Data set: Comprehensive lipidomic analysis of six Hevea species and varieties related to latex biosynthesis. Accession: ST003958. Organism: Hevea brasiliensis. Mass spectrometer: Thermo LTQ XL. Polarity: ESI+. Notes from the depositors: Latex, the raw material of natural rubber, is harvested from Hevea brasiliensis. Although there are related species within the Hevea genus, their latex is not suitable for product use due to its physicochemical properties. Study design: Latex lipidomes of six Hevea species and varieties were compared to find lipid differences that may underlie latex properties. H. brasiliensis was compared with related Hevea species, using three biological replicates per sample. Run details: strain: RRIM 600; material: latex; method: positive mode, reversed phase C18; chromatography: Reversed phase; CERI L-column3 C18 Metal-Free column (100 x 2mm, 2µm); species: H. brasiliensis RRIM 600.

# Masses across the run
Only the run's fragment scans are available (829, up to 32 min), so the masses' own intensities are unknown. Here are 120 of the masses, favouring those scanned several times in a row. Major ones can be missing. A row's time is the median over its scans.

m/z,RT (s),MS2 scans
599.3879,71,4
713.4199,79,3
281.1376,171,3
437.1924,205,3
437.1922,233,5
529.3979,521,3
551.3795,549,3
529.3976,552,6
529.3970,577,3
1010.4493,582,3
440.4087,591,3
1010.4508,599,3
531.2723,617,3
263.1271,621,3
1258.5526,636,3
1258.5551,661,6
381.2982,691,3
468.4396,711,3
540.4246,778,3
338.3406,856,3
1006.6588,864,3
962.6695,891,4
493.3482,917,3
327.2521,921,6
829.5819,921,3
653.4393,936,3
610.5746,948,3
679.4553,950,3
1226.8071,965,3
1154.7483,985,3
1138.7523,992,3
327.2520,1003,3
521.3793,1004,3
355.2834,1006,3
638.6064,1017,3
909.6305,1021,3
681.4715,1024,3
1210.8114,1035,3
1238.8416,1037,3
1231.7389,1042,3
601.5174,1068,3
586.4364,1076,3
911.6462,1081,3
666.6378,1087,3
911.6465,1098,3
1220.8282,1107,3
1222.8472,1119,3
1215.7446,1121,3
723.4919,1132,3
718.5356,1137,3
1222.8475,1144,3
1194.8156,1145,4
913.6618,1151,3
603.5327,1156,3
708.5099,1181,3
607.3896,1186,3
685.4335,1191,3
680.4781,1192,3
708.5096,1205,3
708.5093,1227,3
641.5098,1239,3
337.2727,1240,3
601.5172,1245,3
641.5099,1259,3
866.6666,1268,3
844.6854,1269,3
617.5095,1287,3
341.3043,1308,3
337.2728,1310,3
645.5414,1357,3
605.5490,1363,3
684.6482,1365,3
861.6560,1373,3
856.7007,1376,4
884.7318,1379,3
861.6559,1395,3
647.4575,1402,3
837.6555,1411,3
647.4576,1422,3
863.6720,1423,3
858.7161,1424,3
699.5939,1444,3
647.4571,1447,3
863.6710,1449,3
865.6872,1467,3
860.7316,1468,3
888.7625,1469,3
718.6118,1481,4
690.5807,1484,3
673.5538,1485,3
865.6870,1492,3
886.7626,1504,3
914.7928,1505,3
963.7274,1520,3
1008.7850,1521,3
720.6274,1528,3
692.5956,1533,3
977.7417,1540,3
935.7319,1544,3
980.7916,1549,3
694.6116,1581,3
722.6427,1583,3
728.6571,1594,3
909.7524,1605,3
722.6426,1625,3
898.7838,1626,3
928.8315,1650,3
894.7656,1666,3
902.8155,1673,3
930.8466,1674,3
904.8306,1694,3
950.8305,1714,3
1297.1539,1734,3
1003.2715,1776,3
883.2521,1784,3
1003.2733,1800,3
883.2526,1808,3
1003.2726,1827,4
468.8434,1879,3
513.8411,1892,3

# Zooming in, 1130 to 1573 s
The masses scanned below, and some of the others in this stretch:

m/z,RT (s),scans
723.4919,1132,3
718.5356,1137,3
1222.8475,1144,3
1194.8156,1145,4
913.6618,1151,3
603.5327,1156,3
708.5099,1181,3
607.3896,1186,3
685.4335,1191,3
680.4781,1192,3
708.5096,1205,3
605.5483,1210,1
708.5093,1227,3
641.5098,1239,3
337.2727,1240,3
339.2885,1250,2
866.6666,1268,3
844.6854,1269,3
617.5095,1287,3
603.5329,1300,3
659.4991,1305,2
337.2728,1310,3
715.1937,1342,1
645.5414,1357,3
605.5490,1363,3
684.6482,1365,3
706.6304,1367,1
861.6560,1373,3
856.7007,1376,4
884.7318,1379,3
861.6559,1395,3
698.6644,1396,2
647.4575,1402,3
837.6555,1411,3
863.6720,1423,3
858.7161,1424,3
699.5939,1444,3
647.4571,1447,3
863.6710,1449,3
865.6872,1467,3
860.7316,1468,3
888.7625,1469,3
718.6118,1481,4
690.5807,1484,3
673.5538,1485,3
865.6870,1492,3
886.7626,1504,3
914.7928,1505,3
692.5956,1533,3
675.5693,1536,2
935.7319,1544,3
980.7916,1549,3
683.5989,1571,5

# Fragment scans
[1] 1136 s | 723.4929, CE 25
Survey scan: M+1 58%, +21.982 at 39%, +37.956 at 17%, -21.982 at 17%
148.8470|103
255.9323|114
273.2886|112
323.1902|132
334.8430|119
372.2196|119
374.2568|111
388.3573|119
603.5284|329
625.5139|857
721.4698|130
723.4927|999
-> Mass differences fit H3PO4 to 625.5139. Likely formula C39H73O8P ([M+Na]+, ion C39H73NaO8P+). Estimated probability 0.74. Likely class: Glycerophospholipids.

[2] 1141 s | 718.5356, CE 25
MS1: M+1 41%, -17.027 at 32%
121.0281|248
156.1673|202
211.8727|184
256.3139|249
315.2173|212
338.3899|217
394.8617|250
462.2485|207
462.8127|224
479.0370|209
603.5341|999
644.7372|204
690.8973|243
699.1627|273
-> Ion formula probably C39H77NO8P+. A better scan would help confirm this. Much of the strong signal is not assigned to this ion.

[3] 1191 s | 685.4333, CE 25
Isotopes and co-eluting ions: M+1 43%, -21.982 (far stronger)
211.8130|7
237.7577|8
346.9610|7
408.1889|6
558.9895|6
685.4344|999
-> Ion formula probably C42H63NaO4P+. Another ion of the same compound would help confirm this.

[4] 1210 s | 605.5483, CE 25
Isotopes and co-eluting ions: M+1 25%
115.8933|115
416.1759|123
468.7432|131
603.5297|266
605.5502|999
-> Ion formula probably C39H73O4+. A better scan would help confirm this.

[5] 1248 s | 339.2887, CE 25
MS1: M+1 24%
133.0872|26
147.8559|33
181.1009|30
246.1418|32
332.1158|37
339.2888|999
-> Ion formula probably C21H39O3+.

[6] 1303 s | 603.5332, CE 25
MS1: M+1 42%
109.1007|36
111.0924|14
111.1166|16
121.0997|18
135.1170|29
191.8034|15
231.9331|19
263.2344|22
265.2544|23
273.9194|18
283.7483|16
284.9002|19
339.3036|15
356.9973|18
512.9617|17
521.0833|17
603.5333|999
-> The ion is C39H71O4+.

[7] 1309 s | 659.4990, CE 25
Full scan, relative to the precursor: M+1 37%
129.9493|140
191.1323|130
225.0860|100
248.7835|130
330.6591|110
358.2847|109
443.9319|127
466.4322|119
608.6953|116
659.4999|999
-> Ion formula probably C39H72KO5+. Another ion of the same compound would help confirm this.

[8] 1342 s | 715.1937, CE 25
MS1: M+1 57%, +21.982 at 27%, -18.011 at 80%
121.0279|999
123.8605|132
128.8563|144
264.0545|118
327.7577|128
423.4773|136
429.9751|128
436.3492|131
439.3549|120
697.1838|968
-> Candidate ion formulas, none certain: C28H40KN2O17+ 0.56. If right, neutral C28H40N2O17, [M+K]+. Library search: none.

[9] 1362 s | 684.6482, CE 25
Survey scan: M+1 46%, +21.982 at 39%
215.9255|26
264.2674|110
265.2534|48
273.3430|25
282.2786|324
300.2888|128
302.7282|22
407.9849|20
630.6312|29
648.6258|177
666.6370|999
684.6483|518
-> Mass differences fit H2O to 666.6370, 2 H2O to 648.6258. Tentatively the lipid Cer 42:0;O4 (C42H85NO5, [M+H]+). Estimated probability 0.56.

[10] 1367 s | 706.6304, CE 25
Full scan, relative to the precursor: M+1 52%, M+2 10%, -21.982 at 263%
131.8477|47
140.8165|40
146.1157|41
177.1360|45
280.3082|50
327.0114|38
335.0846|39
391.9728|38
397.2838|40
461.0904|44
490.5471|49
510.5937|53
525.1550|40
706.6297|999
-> Elutes with scan 9, and together they fit one molecule, C42H85NO5, as [M+H]+ there and [M+Na]+ here. So this ion is probably C42H85NNaO5+.

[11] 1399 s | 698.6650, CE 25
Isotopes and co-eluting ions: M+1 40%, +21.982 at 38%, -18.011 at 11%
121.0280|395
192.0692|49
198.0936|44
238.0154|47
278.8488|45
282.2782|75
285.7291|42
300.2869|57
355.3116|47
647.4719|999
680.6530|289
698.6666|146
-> Mass differences fit H2O to 680.6530. The ion is C43H88NO5+. A better scan would help confirm this.

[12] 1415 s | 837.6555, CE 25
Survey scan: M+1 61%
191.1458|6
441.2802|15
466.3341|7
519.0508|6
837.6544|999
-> Ion formula probably C51H90NaO7+. Another ion of the same compound would help confirm this.

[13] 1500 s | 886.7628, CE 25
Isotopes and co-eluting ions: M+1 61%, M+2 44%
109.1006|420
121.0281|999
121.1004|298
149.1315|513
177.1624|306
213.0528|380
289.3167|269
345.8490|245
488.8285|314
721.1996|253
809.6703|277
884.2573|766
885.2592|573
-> No confident formula. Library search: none.

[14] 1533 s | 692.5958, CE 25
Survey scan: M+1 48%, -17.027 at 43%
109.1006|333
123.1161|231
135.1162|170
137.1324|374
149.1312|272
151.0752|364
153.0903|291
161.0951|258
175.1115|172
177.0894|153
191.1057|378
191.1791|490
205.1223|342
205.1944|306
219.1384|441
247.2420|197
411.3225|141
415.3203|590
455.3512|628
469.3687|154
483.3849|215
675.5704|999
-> Likely formula C46H74O3 ([M+NH4]+, ion C46H78NO3+). Estimated probability 0.91.
Structure candidates for C46H74O3 [M+NH4]+, most likely first: 17% CCCCCCCCC=CCCCCCCCC(=O)Oc1cc2c(c(C)c1C)OC(C)(CCC=C(C)CCC=C(C)CCC=C(C)C)CC2 (in silico); 4% CCCCCCCCC=CCCCCCCCC(=O)Oc1cc(C)c2c(c1C)CCC(C)(CCC=C(C)CCC=C(C)CCC=C(C)C)O2 (in silico); 79% other

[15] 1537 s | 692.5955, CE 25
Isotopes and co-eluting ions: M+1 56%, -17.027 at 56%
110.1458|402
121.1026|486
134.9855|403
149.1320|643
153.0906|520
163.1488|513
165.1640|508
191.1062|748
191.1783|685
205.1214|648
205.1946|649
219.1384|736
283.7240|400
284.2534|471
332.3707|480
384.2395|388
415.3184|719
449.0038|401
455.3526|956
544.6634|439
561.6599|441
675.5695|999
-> Ion formula probably C46H78NO3+. A better scan would help confirm this.

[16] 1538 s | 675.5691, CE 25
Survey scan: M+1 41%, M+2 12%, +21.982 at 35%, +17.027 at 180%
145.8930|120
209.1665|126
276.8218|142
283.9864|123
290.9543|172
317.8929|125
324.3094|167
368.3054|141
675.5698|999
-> Comes out with scan 14, and together they fit one molecule, C46H74O3, as [M+NH4]+ there and [M+H]+ here. Without that clue: Reads as inorganic or metal-containing ion. Estimated probability 0.65.

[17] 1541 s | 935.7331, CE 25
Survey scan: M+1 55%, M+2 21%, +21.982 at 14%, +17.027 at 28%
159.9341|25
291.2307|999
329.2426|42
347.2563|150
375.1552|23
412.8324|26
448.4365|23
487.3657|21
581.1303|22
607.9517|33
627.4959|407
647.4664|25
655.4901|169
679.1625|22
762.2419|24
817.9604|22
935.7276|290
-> Ion formula probably C59H99O8+. Estimated probability 0.50.

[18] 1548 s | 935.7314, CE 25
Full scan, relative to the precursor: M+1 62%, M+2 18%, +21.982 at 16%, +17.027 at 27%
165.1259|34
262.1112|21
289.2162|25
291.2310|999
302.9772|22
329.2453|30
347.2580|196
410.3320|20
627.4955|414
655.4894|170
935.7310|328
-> Ion formula probably C59H99O8+. Estimated probability 0.50.

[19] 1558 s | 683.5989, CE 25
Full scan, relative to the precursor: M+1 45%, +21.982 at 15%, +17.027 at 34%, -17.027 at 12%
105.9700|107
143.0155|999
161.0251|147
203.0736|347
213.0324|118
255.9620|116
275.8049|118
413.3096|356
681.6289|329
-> Likely formula C42H82O4S ([M+H]+, ion C42H83O4S+). Estimated probability 0.71.
Structure candidates for C42H82O4S [M+H]+, most likely first: 48% octadecyl 3-(3-octadecoxy-3-oxopropyl)sulfanylpropanoate, CCCCCCCCCCCCCCCCCCOC(=O)CCSCCC(=O)OCCCCCCCCCCCCCCCCCC; 6% CC(C)CCCCCCCCCCCCCCCOC(=O)CCSCCC(=O)OCCCCCCCCCCCCCCCC(C)C; 46% other

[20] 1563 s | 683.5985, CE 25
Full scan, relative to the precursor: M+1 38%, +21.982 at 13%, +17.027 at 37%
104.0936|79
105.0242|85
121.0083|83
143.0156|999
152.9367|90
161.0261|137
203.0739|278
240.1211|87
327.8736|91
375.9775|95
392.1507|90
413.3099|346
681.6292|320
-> Tentatively octadecyl 3-(3-octadecoxy-3-oxopropyl)sulfanylpropanoate, CCCCCCCCCCCCCCCCCCOC(=O)CCSCCC(=O)OCCCCCCCCCCCCCCCCCC or a related isomer (C42H82O4S, [M+H]+). A better scan would help confirm this. Estimated probability 0.54.

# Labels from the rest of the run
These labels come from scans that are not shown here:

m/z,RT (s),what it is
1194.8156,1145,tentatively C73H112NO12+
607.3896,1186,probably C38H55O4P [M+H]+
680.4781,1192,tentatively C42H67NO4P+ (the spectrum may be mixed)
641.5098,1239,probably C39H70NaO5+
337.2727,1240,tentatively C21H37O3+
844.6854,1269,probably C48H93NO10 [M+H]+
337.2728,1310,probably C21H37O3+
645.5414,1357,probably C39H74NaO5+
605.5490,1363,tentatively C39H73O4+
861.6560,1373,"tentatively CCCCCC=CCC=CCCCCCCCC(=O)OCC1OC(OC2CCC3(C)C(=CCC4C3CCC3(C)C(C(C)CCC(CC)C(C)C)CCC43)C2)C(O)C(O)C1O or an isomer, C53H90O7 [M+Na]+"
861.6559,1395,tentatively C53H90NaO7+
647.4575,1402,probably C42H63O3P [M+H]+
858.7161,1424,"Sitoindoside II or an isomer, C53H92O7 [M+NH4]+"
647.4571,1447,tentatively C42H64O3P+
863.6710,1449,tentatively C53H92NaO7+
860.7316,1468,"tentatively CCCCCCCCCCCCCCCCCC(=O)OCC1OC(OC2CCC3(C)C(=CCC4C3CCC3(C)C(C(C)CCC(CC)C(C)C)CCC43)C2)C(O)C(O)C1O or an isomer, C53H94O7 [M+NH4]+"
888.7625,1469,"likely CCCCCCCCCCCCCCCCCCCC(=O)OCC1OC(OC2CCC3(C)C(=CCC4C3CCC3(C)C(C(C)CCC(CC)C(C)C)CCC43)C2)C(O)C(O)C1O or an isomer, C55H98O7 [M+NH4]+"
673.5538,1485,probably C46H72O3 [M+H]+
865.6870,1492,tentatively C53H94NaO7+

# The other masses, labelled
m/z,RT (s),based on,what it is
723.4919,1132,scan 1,probably C39H73O8P [M+Na]+
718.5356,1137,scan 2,tentatively C39H77NO8P+ (the spectrum may be mixed)
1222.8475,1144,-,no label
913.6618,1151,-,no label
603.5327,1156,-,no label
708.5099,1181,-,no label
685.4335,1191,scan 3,tentatively C42H63NaO4P+
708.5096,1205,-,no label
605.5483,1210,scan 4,tentatively C39H73O4+
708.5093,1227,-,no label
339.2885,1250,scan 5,tentatively C21H39O3+
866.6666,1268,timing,probably [M+Na]+ of the molecule that gives 844.6854 (C48H93NO10)
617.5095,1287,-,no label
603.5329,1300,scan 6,probably C39H71O4+
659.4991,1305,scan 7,tentatively C39H72KO5+
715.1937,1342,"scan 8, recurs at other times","no label (perhaps background, or a peak's tail)"
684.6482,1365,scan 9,"tentatively Cer 42:0;O4, C42H85NO5 [M+H]+"
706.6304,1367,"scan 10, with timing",probably [M+Na]+ of the molecule that gives 684.6482 (tentatively Cer 42:0;O4)
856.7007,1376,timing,probably [M+NH4]+ of the molecule that gives 861.6560 (C53H90O7)
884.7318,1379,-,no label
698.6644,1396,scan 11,probably C43H88NO5+
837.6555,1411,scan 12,tentatively C51H90NaO7+
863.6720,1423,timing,probably [M+Na]+ of the molecule that gives 858.7161 (Sitoindoside II or an isomer)
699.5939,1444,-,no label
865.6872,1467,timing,probably [M+Na]+ of the molecule that gives 860.7316 (C53H94O7)
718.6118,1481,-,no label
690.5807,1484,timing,probably [M+NH4]+ of the molecule that gives 673.5538 (C46H72O3)
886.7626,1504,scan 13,no label
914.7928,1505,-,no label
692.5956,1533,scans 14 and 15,probably C46H74O3 [M+NH4]+
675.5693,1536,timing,probably [M+H]+ of the molecule that gives 692.5956 (C46H74O3)
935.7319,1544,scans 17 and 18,tentatively C59H99O8+
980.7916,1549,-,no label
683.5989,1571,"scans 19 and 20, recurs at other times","tentatively octadecyl 3-(3-octadecoxy-3-oxopropyl)sulfanylpropanoate or an isomer, C42H82O4S [M+H]+, usually a lab contaminant (perhaps background, or a peak's tail)"

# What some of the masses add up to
- At 1269 s, 2 masses probably come from one molecule, C48H93NO10: 844.6854 [M+H]+ and 866.6666 [M+Na]+.
- At 1365 s, 2 masses probably come from one molecule, tentatively Cer 42:0;O4 (C42H85NO5): 684.6482 [M+H]+ and 706.6304 [M+Na]+.
- At 1373 s, 2 masses probably come from one molecule, tentatively CCCCCC=CCC=CCCCCCCCC(=O)OCC1OC(OC2CCC3(C)C(=CCC4C3CCC3(C)C(C(C)CCC(CC)C(C)C)CCC43)C2)C(O)C(O)C1O or an isomer (C53H90O7): 861.6560 [M+Na]+ and 856.7007 [M+NH4]+.
- At 1424 s, 2 masses probably come from one molecule, Sitoindoside II or an isomer (C53H92O7): 858.7161 [M+NH4]+ and 863.6720 [M+Na]+.
- At 1468 s, 2 masses probably come from one molecule, tentatively CCCCCCCCCCCCCCCCCC(=O)OCC1OC(OC2CCC3(C)C(=CCC4C3CCC3(C)C(C(C)CCC(CC)C(C)C)CCC43)C2)C(O)C(O)C1O or an isomer (C53H94O7): 860.7316 [M+NH4]+ and 865.6872 [M+Na]+.
- At 1485 s, 2 masses probably come from one molecule, C46H72O3: 673.5538 [M+H]+ and 690.5807 [M+NH4]+.
- At 1533 s, 2 masses probably come from one molecule, C46H74O3: 692.5956 [M+NH4]+ and 675.5693 [M+H]+.